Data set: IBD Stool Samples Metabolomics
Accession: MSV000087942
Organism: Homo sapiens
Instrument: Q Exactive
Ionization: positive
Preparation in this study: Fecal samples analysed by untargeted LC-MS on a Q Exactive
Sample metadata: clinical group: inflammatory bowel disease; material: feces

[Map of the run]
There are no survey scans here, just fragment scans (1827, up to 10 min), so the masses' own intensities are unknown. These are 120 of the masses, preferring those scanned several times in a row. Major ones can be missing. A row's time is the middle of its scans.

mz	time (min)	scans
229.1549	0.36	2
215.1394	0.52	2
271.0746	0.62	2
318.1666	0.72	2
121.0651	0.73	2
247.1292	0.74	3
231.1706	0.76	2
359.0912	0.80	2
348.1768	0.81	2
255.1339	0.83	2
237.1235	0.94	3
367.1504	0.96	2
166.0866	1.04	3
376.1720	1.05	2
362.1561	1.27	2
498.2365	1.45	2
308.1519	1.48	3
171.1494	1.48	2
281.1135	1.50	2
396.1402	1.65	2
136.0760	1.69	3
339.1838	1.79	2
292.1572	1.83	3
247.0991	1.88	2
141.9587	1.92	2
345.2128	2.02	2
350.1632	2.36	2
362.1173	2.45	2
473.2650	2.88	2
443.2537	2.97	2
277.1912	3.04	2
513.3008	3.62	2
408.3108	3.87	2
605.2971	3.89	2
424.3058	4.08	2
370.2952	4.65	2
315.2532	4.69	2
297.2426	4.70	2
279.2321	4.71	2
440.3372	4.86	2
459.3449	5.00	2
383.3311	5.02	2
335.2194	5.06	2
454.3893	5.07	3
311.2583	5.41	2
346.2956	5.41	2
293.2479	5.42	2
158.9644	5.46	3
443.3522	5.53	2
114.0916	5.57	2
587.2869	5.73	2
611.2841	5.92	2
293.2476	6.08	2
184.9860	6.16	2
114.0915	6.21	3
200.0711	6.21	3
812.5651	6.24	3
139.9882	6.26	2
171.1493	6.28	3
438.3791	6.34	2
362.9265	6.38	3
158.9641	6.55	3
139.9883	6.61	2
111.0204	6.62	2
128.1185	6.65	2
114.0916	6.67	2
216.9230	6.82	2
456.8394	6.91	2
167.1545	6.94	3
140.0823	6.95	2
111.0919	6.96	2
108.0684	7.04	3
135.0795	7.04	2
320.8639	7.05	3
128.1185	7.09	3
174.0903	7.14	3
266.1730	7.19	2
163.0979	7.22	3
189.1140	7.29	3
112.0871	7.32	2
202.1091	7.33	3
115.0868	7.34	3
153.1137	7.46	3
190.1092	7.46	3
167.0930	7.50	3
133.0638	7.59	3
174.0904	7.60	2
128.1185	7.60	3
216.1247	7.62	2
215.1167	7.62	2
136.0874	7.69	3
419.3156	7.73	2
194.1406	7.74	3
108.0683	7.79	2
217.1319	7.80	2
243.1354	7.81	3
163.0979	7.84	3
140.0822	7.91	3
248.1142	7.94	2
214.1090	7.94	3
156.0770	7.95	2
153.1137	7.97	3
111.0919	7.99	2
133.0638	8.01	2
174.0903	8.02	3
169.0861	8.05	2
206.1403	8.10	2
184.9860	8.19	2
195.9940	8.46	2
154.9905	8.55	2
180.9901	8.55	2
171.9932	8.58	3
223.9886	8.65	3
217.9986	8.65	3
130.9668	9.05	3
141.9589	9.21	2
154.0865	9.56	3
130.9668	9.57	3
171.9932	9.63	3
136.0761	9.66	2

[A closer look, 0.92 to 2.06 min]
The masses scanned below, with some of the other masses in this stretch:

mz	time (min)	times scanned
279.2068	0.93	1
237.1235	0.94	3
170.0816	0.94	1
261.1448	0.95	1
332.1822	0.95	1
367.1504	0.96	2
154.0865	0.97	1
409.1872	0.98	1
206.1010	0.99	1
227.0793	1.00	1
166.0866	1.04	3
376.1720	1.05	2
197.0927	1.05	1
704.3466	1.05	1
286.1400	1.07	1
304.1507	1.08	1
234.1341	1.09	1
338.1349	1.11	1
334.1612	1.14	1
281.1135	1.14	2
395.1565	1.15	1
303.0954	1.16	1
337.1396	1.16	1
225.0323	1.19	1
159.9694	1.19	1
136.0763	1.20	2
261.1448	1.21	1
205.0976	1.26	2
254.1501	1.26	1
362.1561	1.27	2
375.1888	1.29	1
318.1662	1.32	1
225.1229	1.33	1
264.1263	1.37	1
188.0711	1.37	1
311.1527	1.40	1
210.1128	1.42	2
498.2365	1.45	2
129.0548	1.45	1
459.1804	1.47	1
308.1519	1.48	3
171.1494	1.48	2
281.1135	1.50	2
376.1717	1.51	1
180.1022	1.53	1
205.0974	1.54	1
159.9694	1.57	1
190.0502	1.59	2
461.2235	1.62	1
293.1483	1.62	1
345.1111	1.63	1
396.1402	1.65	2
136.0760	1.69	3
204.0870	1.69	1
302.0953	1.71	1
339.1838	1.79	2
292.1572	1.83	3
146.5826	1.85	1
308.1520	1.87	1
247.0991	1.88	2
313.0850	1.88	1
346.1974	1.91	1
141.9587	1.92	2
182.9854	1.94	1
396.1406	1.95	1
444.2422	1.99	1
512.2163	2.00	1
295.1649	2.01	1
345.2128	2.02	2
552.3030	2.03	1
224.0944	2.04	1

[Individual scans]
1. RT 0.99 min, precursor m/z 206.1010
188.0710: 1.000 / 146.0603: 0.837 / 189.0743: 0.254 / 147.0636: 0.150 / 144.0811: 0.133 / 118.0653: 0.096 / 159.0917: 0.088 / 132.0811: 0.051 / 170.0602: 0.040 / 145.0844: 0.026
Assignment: Likely Tryptophan, NC(Cc1c[nH]c2ccccc12)C(=O)O (C11H12N2O2, [M+H]+). Likely class: Indoles and derivatives. What was isolated is the M+1 isotope of that ion.

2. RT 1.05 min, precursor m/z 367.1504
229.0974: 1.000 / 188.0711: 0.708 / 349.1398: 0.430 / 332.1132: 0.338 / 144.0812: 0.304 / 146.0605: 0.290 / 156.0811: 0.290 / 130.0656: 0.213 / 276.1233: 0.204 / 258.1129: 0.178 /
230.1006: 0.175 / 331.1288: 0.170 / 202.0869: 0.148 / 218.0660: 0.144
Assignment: [M+H]+ of C17H22N2O7. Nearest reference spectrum 1-beta-D-Glucopyranosyl-L-tryptophan, NC(Cc1cn(C2OC(CO)C(O)C(O)C2O)c2ccccc12)C(=O)O; the fit is partial, so an isomer is as likely. Class: Nucleoside and nucleotide analogues.
Assigned peaks: 130.0656 C9H8N+; 144.0812 C10H10N+; 146.0605 C9H8NO+; 156.0811 C11H10N+; 188.0711 C11H10NO2+ (C6H13NO5 lost); 202.0869 C12H12NO2+ (C5H11NO5 lost); 218.0660 C8H12NO6+ (C9H11NO lost); 229.0974 C13H13N2O2+ (C4H10O5 lost); 258.1129 C15H16NO3+ (C2H7NO4 lost); 276.1233 C15H18NO4+ (C2H5NO3 lost); 332.1132 C17H18NO6+ (H2O + NH3 lost)

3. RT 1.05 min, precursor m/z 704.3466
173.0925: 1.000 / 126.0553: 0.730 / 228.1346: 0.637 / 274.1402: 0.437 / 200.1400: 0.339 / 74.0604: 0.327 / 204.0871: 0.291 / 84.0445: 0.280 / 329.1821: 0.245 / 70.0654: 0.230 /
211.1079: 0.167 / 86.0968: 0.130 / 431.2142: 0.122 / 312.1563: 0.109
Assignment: Likely formula C29H49N7O13 ([M+H]+, ion C29H50N7O13+). Likely class: Carboxylic acids and derivatives.
Assigned peaks: 70.0654 C4H8N+; 74.0604 C3H8NO+; 84.0445 C4H6NO+; 86.0968 C5H12N+; 126.0553 C6H8NO2+; 173.0925 C7H13N2O3+; 200.1400 C9H18N3O2+; 204.0871 C8H14NO5+; 211.1079 C10H15N2O3+; 228.1346 C10H18N3O3+; 274.1402 C11H20N3O5+

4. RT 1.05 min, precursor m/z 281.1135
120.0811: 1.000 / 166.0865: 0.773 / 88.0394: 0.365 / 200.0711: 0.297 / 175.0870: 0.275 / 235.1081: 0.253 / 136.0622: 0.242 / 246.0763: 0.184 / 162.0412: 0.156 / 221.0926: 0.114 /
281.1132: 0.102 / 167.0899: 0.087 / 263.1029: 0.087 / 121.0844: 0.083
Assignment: Level 2: Asp-Phe | C13H16N2O5 | [M+H]+ | NC(CC(=O)O)C(O)=NC(Cc1ccccc1)C(=O)O. Class: Organic acids and derivatives / Carboxylic acids and derivatives.
Assigned peaks: 88.0394 C3H6NO2+ (C10H11NO3 lost); 120.0811 C8H10N+ phenylalanine immonium; 166.0865 C9H12NO2+ (C4H5NO3 lost); 175.0870 C10H11N2O+ (C3H6O4 lost); 200.0711 C12H10NO2+; 221.0926 C11H13N2O3+ (C2H4O2 lost); 235.1081 C12H15N2O3+ (CH2O2 lost); 246.0763 C13H12NO4+ (H2O + NH3 lost); 263.1029 C13H15N2O4+ (H2O lost); 281.1132 precursor

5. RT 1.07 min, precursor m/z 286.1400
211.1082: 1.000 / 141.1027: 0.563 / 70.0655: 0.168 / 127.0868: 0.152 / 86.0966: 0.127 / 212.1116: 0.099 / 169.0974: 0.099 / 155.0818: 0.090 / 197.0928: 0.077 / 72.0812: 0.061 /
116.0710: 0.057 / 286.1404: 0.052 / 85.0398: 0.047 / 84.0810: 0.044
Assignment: Likely formula C12H19N3O5 ([M+H]+, ion C12H20N3O5+). Likely class: Carboxylic acids and derivatives.
Assigned peaks: 70.0655 C4H8N+; 72.0812 C4H10N+; 84.0810 C5H10N+; 85.0398 C3H5N2O+; 86.0966 C5H12N+; 116.0710 C5H10NO2+ (C7H10N2O3 lost); 127.0868 C6H11N2O+ (C6H9NO4 lost); 141.1027 C7H13N2O+ (C5H7NO4 lost); 155.0818 C7H11N2O2+ (C5H9NO3 lost); 169.0974 C8H13N2O2+ (C4H7NO3 lost); 197.0928 C9H13N2O3+ (C3H7NO2 lost); 211.1082 C10H15N2O3+ (C2H5NO2 lost); 286.1404 precursor
Possible structures for C12H19N3O5 [M+H]+ (probability): CC(C)CC1NC(=O)C(CC(=O)NCC(=O)O)NC1=O (in silico): 20%; none of these: 80%

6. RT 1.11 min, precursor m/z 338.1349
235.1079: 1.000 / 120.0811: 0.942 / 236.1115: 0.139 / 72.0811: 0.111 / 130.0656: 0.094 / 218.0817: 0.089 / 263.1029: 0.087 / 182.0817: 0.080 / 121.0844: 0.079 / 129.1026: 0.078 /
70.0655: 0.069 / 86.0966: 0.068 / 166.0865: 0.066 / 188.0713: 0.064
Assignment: Likely formula C15H19N3O6 ([M+H]+, ion C15H20N3O6+).
Assigned peaks: 70.0655 C4H8N+; 72.0811 C4H10N+; 86.0966 C5H12N+; 120.0811 C8H10N+; 129.1026 C6H13N2O+; 130.0656 C9H8N+; 166.0865 C9H12NO2+ (C6H8N2O4 lost); 182.0817 C9H12NO3+ (C6H8N2O3 lost); 188.0713 C11H10NO2+ (C4H10N2O4 lost); 218.0817 C12H12NO3+ (C3H8N2O3 lost); 235.1079 C12H15N2O3+ (C3H5NO3 lost); 263.1029 C13H15N2O4+ (C2H5NO2 lost)
Possible structures for C15H19N3O6 [M+H]+ (probability): Asp-Phe-Gly, NC(CC(=O)O)C(=O)NC(Cc1ccccc1)C(=O)NCC(=O)O: 47%; NC(CC(=O)NC(Cc1ccccc1)C(=O)NCC(=O)O)C(=O)O (in silico): 3%; none of these: 50%

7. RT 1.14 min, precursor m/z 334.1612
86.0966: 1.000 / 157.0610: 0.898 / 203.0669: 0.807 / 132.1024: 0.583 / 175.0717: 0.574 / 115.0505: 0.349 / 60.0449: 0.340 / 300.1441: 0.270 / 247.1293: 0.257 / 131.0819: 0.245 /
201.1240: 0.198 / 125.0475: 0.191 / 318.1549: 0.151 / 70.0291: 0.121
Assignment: Tentatively Ser-Asp-Leu, CC(C)CC(NC(=O)C(CC(=O)O)NC(=O)C(N)CO)C(=O)O or a related isomer (C13H23N3O7, [M+H]+). Likely class: Polypeptides.
Assigned peaks: 60.0449 C2H6NO+; 70.0291 C3H4NO+; 86.0966 C5H12N+; 115.0505 C4H7N2O2+; 125.0475 C6H7NO2+•; 131.0819 C5H11N2O2+; 132.1024 C6H14NO2+; 157.0610 C6H9N2O3+ (C7H15NO4 lost); 175.0717 C6H11N2O4+ (C7H13NO3 lost); 201.1240 C9H17N2O3+ (C4H7NO4 lost); 203.0669 C7H11N2O5+ (C6H13NO2 lost); 247.1293 C10H19N2O5+ (C3H5NO2 lost)
Possible structures for C13H23N3O7 [M+H]+ (probability): Ser-Asp-Leu, CC(C)CC(NC(=O)C(CC(=O)O)NC(=O)C(N)CO)C(=O)O: 11%; Ser-Asp-Ile, CCC(C)C(NC(=O)C(CC(=O)O)NC(=O)C(N)CO)C(=O)O: 8%; none of these: 81%

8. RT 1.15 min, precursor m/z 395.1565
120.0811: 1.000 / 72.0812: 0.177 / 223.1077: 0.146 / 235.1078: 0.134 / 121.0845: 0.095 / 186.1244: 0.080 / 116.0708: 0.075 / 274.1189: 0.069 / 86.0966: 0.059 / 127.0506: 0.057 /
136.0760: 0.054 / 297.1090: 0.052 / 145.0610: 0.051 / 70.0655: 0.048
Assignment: Likely formula C17H22N4O7 ([M+H]+, ion C17H23N4O7+). Likely class: Polypeptides.
Assigned peaks: 70.0655 C4H8N+; 72.0812 C4H10N+; 86.0966 C5H12N+; 116.0708 C5H10NO2+; 120.0811 C8H10N+; 127.0506 C5H7N2O2+; 136.0760 C8H10NO+; 145.0610 C5H9N2O3+; 186.1244 C8H16N3O2+; 223.1077 C11H15N2O3+ (C6H8N2O4 lost); 235.1078 C12H15N2O3+ (C5H8N2O4 lost); 274.1189 C14H16N3O3+ (C3H7NO4 lost); 297.1090 C13H17N2O6+ (C4H6N2O lost)
Possible structures for C17H22N4O7 [M+H]+ (probability): NCC(=O)NC(CC(=O)O)C(=O)NC(Cc1ccccc1)C(=O)NCC(=O)O (in silico): 19%; NC(CC(=O)O)C(=O)NCC(=O)NC(Cc1ccccc1)C(=O)NCC(=O)O (in silico): 3%; none of these: 78%

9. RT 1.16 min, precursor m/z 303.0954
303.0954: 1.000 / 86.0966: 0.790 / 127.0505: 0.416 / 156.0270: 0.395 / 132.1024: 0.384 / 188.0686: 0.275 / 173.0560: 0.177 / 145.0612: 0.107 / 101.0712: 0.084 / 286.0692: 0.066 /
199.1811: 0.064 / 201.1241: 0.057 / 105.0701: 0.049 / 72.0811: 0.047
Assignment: Elutes with scan 4, and the two masses fit one molecule, C13H16N2O5, as [M+H]+ there and [M+Na]+ here. Tentatively Asp-Phe, NC(CC(=O)O)C(=O)NC(Cc1ccccc1)C(=O)O or a related isomer (C13H16N2O5, [M+Na]+). Likely class: Carboxylic acids and derivatives.
Assigned peaks: 72.0811 C4H10N+; 86.0966 C5H12N+; 101.0712 C4H9N2O+; 105.0701 C8H9+ (C5H7N2NaO5 lost); 127.0505 C5H7N2O2+ (C8H9NaO3 lost); 145.0612 C5H9N2O3+ (C8H7NaO2 lost); 156.0270 C4H7NNaO4+ (C9H9NO lost); 173.0560 C6H9N2O4+ (C7H7NaO lost); 188.0686 C9H11NNaO2+ (C4H5NO3 lost); 286.0692 C13H13NNaO5+ (NH3 lost); 303.0954 precursor

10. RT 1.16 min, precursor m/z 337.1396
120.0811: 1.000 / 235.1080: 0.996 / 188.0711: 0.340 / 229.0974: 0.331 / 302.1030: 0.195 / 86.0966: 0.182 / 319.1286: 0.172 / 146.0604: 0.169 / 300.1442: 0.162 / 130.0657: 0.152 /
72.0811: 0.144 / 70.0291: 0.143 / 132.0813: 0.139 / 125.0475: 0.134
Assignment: Tentative composition C16H21N2O6+.
Assigned peaks: 70.0291 C3H4NO+; 72.0811 C4H10N+; 86.0966 C5H12N+; 120.0811 C8H10N+; 125.0475 C6H7NO2+•; 130.0657 C9H8N+; 132.0813 C9H10N+; 146.0604 C9H8NO+ (C7H13NO5 lost); 188.0711 C11H10NO2+ (C5H11NO4 lost); 229.0974 C13H13N2O2+ (C3H8O4 lost); 235.1080 C12H15N2O3+ (C4H6O3 lost); 302.1030 C16H16NO5+ (H2O + NH3 lost); 319.1286 C16H19N2O5+ (H2O lost)

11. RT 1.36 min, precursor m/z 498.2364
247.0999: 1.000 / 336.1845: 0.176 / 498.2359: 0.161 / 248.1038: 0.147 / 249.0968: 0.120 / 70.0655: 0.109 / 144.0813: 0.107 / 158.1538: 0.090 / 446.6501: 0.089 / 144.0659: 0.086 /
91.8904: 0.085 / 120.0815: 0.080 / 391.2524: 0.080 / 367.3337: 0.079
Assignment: Likely formula C24H36ClN3O6 ([M+H]+, ion C24H37ClN3O6+). Likely class: Quinolines and derivatives.
Assigned peaks: 70.0655 C4H8N+; 120.0815 C8H10N+; 144.0659 C6H10NO3+; 144.0813 C10H10N+; 158.1538 C9H20NO+; 247.0999 C14H16ClN2+; 336.1845 C18H27ClN3O+ (C6H10O5 lost); 391.2524 C23H36ClN2O+ (CHNO5 lost); 498.2359 precursor
Possible structures for C24H36ClN3O6 [M+H]+ (probability): CCN(CCCC(C)Nc1ccnc2cc(Cl)ccc12)CCOC1OC(CO)C(O)C(O)C1O (in silico): 20%; none of these: 80%

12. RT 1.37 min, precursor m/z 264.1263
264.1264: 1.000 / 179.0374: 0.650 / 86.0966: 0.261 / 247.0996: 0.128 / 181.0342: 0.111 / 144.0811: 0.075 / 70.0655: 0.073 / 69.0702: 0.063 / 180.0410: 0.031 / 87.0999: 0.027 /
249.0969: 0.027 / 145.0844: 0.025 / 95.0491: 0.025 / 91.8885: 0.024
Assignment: Likely Didesethyl Chloroquine, CC(CCCN)Nc1ccnc2cc(Cl)ccc12 (C14H18ClN3, [M+H]+). Likely class: Quinolines and derivatives.
Assigned peaks: 69.0702 C5H9+ (C9H10ClN3 lost); 70.0655 C4H8N+ (C10H11ClN2 lost); 86.0966 C5H12N+ (C9H7ClN2 lost); 144.0811 C10H10N+ (C4H9ClN2 lost); 179.0374 C9H8ClN2+ (C5H11N lost); 247.0996 C14H16ClN2+ (NH3 lost); 264.1264 precursor
Possible structures for C14H18ClN3 [M+H]+ (probability): Didesethyl Chloroquine, CC(CCCN)Nc1ccnc2cc(Cl)ccc12: 82%; none of these: 18%

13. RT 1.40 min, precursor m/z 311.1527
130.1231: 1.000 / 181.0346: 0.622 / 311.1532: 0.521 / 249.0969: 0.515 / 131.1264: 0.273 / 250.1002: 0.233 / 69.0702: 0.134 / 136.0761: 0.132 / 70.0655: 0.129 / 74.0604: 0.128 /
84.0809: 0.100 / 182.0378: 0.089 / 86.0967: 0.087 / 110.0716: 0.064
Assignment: Low-mass fragments fit 136.0761 C8H10NO+, 130.1231 C7H16NO+, 110.0716 C5H8N3+, 86.0967 C5H12N+, 84.0809 C5H10N+, 74.0604 C3H8NO+, 70.0655 C4H8N+, 69.0702 C5H9+.

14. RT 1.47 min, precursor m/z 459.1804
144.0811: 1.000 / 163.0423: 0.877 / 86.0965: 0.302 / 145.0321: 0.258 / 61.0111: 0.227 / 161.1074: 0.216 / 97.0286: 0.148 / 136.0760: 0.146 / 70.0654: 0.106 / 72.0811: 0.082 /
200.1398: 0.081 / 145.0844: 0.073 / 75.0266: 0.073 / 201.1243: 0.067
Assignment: Low-mass fragments fit 161.1074 C10H13N2+, 144.0811 C10H10N+, 136.0760 C8H10NO+, 97.0286 C5H5O2+, 86.0965 C5H12N+, 72.0811 C4H10N+, 70.0654 C4H8N+. Candidate ion formulas, none certain: C19H28N6NaO4S+ 0.22; C20H31N2O8S+ 0.09.

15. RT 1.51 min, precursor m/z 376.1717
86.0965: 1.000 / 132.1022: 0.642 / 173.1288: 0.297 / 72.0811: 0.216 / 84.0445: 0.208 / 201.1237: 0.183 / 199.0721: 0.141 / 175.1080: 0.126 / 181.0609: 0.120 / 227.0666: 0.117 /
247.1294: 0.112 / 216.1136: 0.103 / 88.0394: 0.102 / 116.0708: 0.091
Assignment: Tentatively Glu-Asp-Leu, CC(C)CC(NC(=O)C(CC(=O)O)NC(=O)C(N)CCC(=O)O)C(=O)O or a related isomer (C15H25N3O8, [M+H]+). Likely class: Polypeptides.
Assigned peaks: 72.0811 C4H10N+; 84.0445 C4H6NO+; 86.0965 C5H12N+; 88.0394 C3H6NO2+; 116.0708 C5H10NO2+; 132.1022 C6H14NO2+; 173.1288 C8H17N2O2+; 175.1080 C7H15N2O3+; 181.0609 C8H9N2O3+ (C7H17NO5 lost); 199.0721 C8H11N2O4+ (C7H15NO4 lost); 201.1237 C9H17N2O3+ (C6H9NO5 lost); 216.1136 C12H14N3O+; 227.0666 C9H11N2O5+ (C6H15NO3 lost); 247.1294 C10H19N2O5+ (C5H7NO3 lost)

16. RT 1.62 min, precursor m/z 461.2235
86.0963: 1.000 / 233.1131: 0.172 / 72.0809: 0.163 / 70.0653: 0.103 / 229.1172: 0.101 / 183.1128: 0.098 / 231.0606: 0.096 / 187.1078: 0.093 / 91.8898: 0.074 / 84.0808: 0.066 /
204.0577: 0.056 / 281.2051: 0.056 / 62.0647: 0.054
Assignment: Likely formula C19H32N4O9 ([M+H]+, ion C19H33N4O9+). This scan alone may not settle the call.
Assigned peaks: 70.0653 C4H8N+; 72.0809 C4H10N+; 84.0808 C5H10N+; 86.0963 C5H12N+; 183.1128 C9H15N2O2+; 187.1078 C8H15N2O3+; 231.0606 C8H11N2O6+; 233.1131 C9H17N2O5+

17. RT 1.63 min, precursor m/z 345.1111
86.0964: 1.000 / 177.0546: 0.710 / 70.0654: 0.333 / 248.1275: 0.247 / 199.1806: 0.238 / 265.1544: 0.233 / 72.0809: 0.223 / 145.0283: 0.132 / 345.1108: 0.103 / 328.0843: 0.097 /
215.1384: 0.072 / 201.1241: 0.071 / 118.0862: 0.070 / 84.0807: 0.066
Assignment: [M+H]+ of C14H20N2O6S; best candidate, uncertain: COc1cc(C=CC(O)=NCCCCN)ccc1OS(=O)(=O)O.
Assigned peaks: 70.0654 C4H8N+; 72.0809 C4H10N+; 84.0807 C5H10N+; 86.0964 C5H12N+; 118.0862 C5H12NO2+; 145.0283 C9H5O2+; 177.0546 C10H9O3+ (C4H12N2O3S lost); 201.1241 C9H17N2O3+ (C5H4O3S lost); 265.1544 C14H21N2O3+ (SO3 lost); 328.0843 C14H18NO6S+ (NH3 lost); 345.1108 precursor
Possible structures for C14H20N2O6S [M+H]+ (probability): COc1cc(C=CC(O)=NCCCCN)ccc1OS(=O)(=O)O: 70%; none of these: 30%

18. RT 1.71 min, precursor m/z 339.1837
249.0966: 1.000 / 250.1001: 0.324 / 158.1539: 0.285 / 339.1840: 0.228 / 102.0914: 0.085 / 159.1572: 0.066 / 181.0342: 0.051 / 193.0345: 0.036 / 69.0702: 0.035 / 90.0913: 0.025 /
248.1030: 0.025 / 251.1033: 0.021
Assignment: Low-mass fragments fit 158.1539 C9H20NO+, 102.0914 C5H12NO+.

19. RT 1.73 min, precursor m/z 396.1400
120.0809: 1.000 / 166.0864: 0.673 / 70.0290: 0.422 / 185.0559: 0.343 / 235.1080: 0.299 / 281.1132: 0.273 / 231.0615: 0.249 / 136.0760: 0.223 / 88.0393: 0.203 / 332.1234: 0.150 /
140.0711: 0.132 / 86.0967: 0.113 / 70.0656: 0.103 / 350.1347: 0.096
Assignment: Likely formula C17H21N3O8 ([M+H]+, ion C17H22N3O8+).
Assigned peaks: 70.0290 C3H4NO+; 70.0656 C4H8N+; 86.0967 C5H12N+; 88.0393 C3H6NO2+; 120.0809 C8H10N+; 136.0760 C8H10NO+; 140.0711 C7H10NO2+; 166.0864 C9H12NO2+; 185.0559 C7H9N2O4+; 231.0615 C8H11N2O6+ (C9H11NO2 lost); 235.1080 C12H15N2O3+ (C5H7NO5 lost); 281.1132 C13H17N2O5+ (C4H5NO3 lost); 332.1234 C16H18N3O5+ (CH2O2 + H2O lost); 350.1347 C16H20N3O6+ (CH2O2 lost)
Possible structures for C17H21N3O8 [M+H]+ (probability): NC(CC(=O)NC(CC(=O)O)C(=O)NC(Cc1ccccc1)C(=O)O)C(=O)O: 20%; Asp-Asp-Phe, NC(CC(=O)O)C(=O)NC(CC(=O)O)C(=O)NC(Cc1ccccc1)C(=O)O: 16%; none of these: 64%

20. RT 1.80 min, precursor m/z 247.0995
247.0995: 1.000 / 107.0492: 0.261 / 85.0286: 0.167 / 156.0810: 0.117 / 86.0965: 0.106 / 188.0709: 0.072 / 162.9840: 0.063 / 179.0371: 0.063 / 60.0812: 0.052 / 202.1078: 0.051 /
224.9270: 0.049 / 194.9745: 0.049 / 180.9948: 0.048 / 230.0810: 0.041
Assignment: Neutral losses: C5H8 to 179.0371. Low-mass fragments fit 156.0810 C11H10N+, 85.0286 C4H5O2+.

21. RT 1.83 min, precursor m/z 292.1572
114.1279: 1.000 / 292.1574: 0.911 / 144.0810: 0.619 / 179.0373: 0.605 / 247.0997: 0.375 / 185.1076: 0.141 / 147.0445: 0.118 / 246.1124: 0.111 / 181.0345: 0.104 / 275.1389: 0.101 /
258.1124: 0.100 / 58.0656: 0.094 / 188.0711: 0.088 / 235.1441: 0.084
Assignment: Likely Desethylchloroquine, CCNCCCC(C)Nc1ccnc2cc(Cl)ccc12 (C16H22ClN3, [M+H]+). Likely class: Quinolines and derivatives.
Assigned peaks: 58.0656 C3H8N+; 114.1279 C7H16N+ (C9H7ClN2 lost); 144.0810 C10H10N+ (C6H13ClN2 lost); 179.0373 C9H8ClN2+ (C7H15N lost); 185.1076 C12H13N2+ (C4H10ClN lost); 247.0997 C14H16ClN2+ (C2H7N lost); 292.1574 precursor
Possible structures for C16H22ClN3 [M+H]+ (probability): Desethylchloroquine, CCNCCCC(C)Nc1ccnc2cc(Cl)ccc12: 73%; CC(CCCN(C)C)Nc1ccnc2cc(Cl)ccc12: 3%; none of these: 24%

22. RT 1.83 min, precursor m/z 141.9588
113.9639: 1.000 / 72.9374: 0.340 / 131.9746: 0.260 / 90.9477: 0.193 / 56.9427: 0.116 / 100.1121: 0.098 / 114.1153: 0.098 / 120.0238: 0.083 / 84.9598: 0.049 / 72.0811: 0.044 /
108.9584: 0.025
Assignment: Reads as inorganic or metal-containing ion.

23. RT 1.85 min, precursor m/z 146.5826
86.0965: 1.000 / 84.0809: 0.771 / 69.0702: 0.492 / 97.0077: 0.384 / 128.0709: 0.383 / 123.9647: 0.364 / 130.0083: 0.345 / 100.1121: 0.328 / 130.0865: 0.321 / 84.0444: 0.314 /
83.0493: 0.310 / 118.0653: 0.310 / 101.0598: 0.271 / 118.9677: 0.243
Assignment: Not annotated.

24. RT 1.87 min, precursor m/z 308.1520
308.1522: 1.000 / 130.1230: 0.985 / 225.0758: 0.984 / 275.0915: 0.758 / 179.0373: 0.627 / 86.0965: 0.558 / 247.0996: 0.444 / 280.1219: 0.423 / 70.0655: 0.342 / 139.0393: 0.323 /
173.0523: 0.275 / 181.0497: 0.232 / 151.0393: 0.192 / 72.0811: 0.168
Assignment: Likely Cletoquine, CC(CCCNCCO)Nc1ccnc2cc(Cl)ccc12 (C16H22ClN3O, [M+H]+).
Assigned peaks: 70.0655 C4H8N+; 72.0811 C4H10N+; 86.0965 C5H12N+; 130.1230 C7H16NO+ (C9H7ClN2 lost); 179.0373 C9H8ClN2+ (C7H15NO lost); 247.0996 C14H16ClN2+ (C2H7NO lost); 280.1219 C14H19ClN3O+ (C2H4 lost); 308.1522 precursor
Possible structures for C16H22ClN3O [M+H]+ (probability): Cletoquine, CC(CCCNCCO)Nc1ccnc2cc(Cl)ccc12: 74%; none of these: 26%

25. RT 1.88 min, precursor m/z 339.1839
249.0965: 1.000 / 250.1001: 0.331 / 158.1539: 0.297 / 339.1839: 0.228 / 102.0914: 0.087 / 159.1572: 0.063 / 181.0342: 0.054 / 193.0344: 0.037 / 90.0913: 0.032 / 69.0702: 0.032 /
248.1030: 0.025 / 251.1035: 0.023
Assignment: Low-mass fragments fit 158.1539 C9H20NO+, 102.0914 C5H12NO+.

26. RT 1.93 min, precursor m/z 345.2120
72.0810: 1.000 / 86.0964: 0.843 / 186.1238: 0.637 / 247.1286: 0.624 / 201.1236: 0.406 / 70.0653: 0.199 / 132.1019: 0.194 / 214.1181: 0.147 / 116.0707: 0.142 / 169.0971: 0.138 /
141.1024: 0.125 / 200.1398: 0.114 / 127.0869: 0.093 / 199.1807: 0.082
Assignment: Likely formula C15H28N4O5 ([M+H]+, ion C15H29N4O5+). This scan alone may not settle the call.
Assigned peaks: 70.0653 C4H8N+; 72.0810 C4H10N+; 86.0964 C5H12N+; 116.0707 C5H10NO2+; 127.0869 C6H11N2O+; 132.1019 C6H14NO2+; 141.1024 C7H13N2O+; 169.0971 C8H13N2O2+ (C7H16N2O3 lost); 186.1238 C8H16N3O2+ (C7H13NO3 lost); 199.1807 C11H23N2O+ (C4H6N2O4 lost); 200.1398 C9H18N3O2+ (C6H11NO3 lost); 201.1236 C9H17N2O3+ (C6H12N2O2 lost); 214.1181 C9H16N3O3+ (C6H13NO2 lost); 247.1286 C10H19N2O5+ (C5H10N2 lost)
Possible structures for C15H28N4O5 [M+H]+ (probability): Val-Asn-Ile, CCC(C)C(NC(=O)C(CC(N)=O)NC(=O)C(N)C(C)C)C(=O)O: 13%; Val-Asn-Leu, CC(C)CC(NC(=O)C(CC(N)=O)NC(=O)C(N)C(C)C)C(=O)O: 3%; none of these: 84%

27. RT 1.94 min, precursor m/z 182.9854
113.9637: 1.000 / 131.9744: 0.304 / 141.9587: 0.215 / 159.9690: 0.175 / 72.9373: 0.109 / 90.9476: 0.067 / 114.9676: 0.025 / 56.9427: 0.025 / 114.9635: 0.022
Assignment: Reads as inorganic or metal-containing ion.

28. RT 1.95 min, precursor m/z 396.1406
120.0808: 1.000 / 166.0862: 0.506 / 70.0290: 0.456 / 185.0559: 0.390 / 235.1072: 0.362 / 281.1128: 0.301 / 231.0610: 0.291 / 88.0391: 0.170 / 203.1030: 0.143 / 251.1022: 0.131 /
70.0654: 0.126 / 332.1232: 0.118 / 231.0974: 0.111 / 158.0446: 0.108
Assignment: Likely formula C17H21N3O8 ([M+H]+, ion C17H22N3O8+).
Assigned peaks: 70.0290 C3H4NO+; 70.0654 C4H8N+; 88.0391 C3H6NO2+; 120.0808 C8H10N+; 158.0446 C6H8NO4+; 166.0862 C9H12NO2+; 185.0559 C7H9N2O4+; 203.1030 C8H15N2O4+ (C9H7NO4 lost); 231.0610 C8H11N2O6+ (C9H11NO2 lost); 231.0974 C9H15N2O5+ (C8H7NO3 lost); 235.1072 C12H15N2O3+ (C5H7NO5 lost); 251.1022 C12H15N2O4+ (C5H7NO4 lost); 281.1128 C13H17N2O5+ (C4H5NO3 lost); 332.1232 C13H20N2O8+•
Possible structures for C17H21N3O8 [M+H]+ (probability): NC(CC(=O)NC(CC(=O)O)C(=O)NC(Cc1ccccc1)C(=O)O)C(=O)O: 20%; Asp-Asp-Phe, NC(CC(=O)O)C(=O)NC(CC(=O)O)C(=O)NC(Cc1ccccc1)C(=O)O: 16%; none of these: 64%

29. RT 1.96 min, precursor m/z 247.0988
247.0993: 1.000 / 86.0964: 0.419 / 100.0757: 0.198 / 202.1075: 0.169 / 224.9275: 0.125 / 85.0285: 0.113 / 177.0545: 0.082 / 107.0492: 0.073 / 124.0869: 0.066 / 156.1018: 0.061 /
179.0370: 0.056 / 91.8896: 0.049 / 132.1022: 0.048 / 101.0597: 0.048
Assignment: Neutral losses: C5H8 to 179.0370. Low-mass fragments fit 124.0869 C6H10N3+, 101.0597 C5H9O2+, 85.0285 C4H5O2+.

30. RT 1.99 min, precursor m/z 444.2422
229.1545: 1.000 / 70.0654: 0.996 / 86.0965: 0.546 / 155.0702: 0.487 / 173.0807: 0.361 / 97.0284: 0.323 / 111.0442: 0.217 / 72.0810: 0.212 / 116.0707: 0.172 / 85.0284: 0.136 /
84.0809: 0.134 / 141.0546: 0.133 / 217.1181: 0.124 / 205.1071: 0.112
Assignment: Tentative composition C18H38NO11+.
Assigned peaks: 85.0284 C4H5O2+; 97.0284 C5H5O2+; 111.0442 C6H7O2+; 141.0546 C7H9O3+; 155.0702 C8H11O3+; 173.0807 C8H13O4+; 205.1071 C9H17O5+

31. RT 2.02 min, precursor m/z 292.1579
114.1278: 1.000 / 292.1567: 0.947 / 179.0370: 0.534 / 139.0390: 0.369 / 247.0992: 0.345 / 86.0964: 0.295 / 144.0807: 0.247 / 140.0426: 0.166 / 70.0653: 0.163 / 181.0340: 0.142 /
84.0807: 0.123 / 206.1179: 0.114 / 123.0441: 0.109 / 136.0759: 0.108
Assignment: [M+H]+ of C16H22ClN3; best candidate, uncertain: Desethylchloroquine, CCNCCCC(C)Nc1ccnc2cc(Cl)ccc12. Likely class: Quinolines and derivatives.
Assigned peaks: 70.0653 C4H8N+; 84.0807 C5H10N+; 86.0964 C5H12N+; 114.1278 C7H16N+ (C9H7ClN2 lost); 144.0807 C10H10N+ (C6H13ClN2 lost); 179.0370 C9H8ClN2+ (C7H15N lost); 247.0992 C14H16ClN2+ (C2H7N lost); 292.1567 precursor
Possible structures for C16H22ClN3 [M+H]+ (probability): Desethylchloroquine, CCNCCCC(C)Nc1ccnc2cc(Cl)ccc12: 55%; none of these: 45%

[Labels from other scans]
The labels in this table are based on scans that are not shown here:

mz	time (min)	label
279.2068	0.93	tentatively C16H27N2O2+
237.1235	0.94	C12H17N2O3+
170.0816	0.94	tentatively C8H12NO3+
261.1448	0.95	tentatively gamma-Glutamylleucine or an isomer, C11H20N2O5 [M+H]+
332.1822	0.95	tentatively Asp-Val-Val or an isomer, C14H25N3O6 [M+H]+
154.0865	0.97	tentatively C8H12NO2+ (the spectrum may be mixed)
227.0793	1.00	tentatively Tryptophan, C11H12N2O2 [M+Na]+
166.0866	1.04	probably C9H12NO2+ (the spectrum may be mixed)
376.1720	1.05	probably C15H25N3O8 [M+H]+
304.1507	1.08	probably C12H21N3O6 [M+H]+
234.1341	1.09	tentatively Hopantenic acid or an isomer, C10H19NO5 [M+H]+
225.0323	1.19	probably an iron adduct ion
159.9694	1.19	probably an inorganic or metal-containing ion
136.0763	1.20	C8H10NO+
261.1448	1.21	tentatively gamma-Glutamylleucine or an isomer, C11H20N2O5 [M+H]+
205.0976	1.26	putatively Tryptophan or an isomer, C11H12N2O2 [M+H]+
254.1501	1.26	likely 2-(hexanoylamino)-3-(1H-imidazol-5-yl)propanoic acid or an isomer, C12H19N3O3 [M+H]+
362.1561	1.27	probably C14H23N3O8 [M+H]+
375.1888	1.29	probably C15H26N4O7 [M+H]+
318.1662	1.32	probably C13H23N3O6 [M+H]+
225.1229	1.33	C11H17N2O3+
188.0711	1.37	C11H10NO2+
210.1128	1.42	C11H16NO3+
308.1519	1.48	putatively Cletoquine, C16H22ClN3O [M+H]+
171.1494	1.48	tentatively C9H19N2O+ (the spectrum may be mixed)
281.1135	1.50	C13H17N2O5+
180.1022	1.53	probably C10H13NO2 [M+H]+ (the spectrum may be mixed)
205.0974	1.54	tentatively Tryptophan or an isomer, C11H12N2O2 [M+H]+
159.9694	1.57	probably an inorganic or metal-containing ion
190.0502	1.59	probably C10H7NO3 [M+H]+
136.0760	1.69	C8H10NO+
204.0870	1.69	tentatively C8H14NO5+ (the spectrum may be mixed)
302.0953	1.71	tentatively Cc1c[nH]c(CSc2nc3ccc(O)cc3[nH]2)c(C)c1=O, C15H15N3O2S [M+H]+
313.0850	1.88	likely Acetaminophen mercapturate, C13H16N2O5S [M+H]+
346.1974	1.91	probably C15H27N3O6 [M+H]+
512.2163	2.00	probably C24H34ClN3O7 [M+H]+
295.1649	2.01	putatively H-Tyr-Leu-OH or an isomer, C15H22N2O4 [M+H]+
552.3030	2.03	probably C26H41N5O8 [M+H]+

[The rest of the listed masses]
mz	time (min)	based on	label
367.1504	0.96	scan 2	tentatively 1-beta-D-Glucopyranosyl-L-tryptophan or an isomer, C17H22N2O7 [M+H]+
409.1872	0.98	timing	probably [2M+H]+ of the molecule that gives 227.0793 (tentatively Tryptophan)
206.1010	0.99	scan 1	perhaps an isotope peak of C11H13N2O2+
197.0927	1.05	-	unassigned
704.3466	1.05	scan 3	probably C29H49N7O13 [M+H]+
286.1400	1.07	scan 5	probably C12H19N3O5 [M+H]+
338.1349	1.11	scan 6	probably C15H19N3O6 [M+H]+
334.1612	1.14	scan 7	tentatively Ser-Asp-Leu or an isomer, C13H23N3O7 [M+H]+
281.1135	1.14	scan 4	putatively Asp-Phe, C13H16N2O5 [M+H]+
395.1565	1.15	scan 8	probably C17H22N4O7 [M+H]+
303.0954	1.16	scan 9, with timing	probably [M+Na]+ of the molecule that gives 281.1135 (putatively Asp-Phe)
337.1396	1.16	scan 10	tentatively C16H21N2O6+
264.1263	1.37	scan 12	likely Didesethyl Chloroquine, C14H18ClN3 [M+H]+
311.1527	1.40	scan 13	unassigned
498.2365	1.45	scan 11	probably C24H36ClN3O6 [M+H]+
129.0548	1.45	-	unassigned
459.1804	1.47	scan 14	unassigned
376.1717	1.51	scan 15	tentatively Glu-Asp-Leu or an isomer, C15H25N3O8 [M+H]+
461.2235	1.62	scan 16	probably C19H32N4O9 [M+H]+
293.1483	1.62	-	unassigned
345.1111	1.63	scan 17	tentatively COc1cc(C=CC(O)=NCCCCN)ccc1OS(=O)(=O)O, C14H20N2O6S [M+H]+
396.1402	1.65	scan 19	probably C17H21N3O8 [M+H]+
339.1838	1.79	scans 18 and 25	unassigned
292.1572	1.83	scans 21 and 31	likely Desethylchloroquine, C16H22ClN3 [M+H]+
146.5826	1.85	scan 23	unassigned
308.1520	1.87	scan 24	likely Cletoquine, C16H22ClN3O [M+H]+
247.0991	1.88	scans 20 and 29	unassigned
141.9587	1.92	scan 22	probably an inorganic or metal-containing ion
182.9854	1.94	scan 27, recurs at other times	probably an inorganic or metal-containing ion (perhaps background, or a peak's tail)
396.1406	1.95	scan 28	probably C17H21N3O8 [M+H]+
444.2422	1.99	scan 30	tentatively C18H38NO11+
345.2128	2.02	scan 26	probably C15H28N4O5 [M+H]+
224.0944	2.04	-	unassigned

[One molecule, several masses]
- At 1.00 min, 2 masses probably come from one molecule, tentatively Tryptophan (C11H12N2O2): 227.0793 [M+Na]+ and 409.1872 [2M+H]+.
- At 1.14 min, 2 masses probably come from one molecule, putatively Asp-Phe (C13H16N2O5): 281.1135 [M+H]+ and 303.0954 [M+Na]+.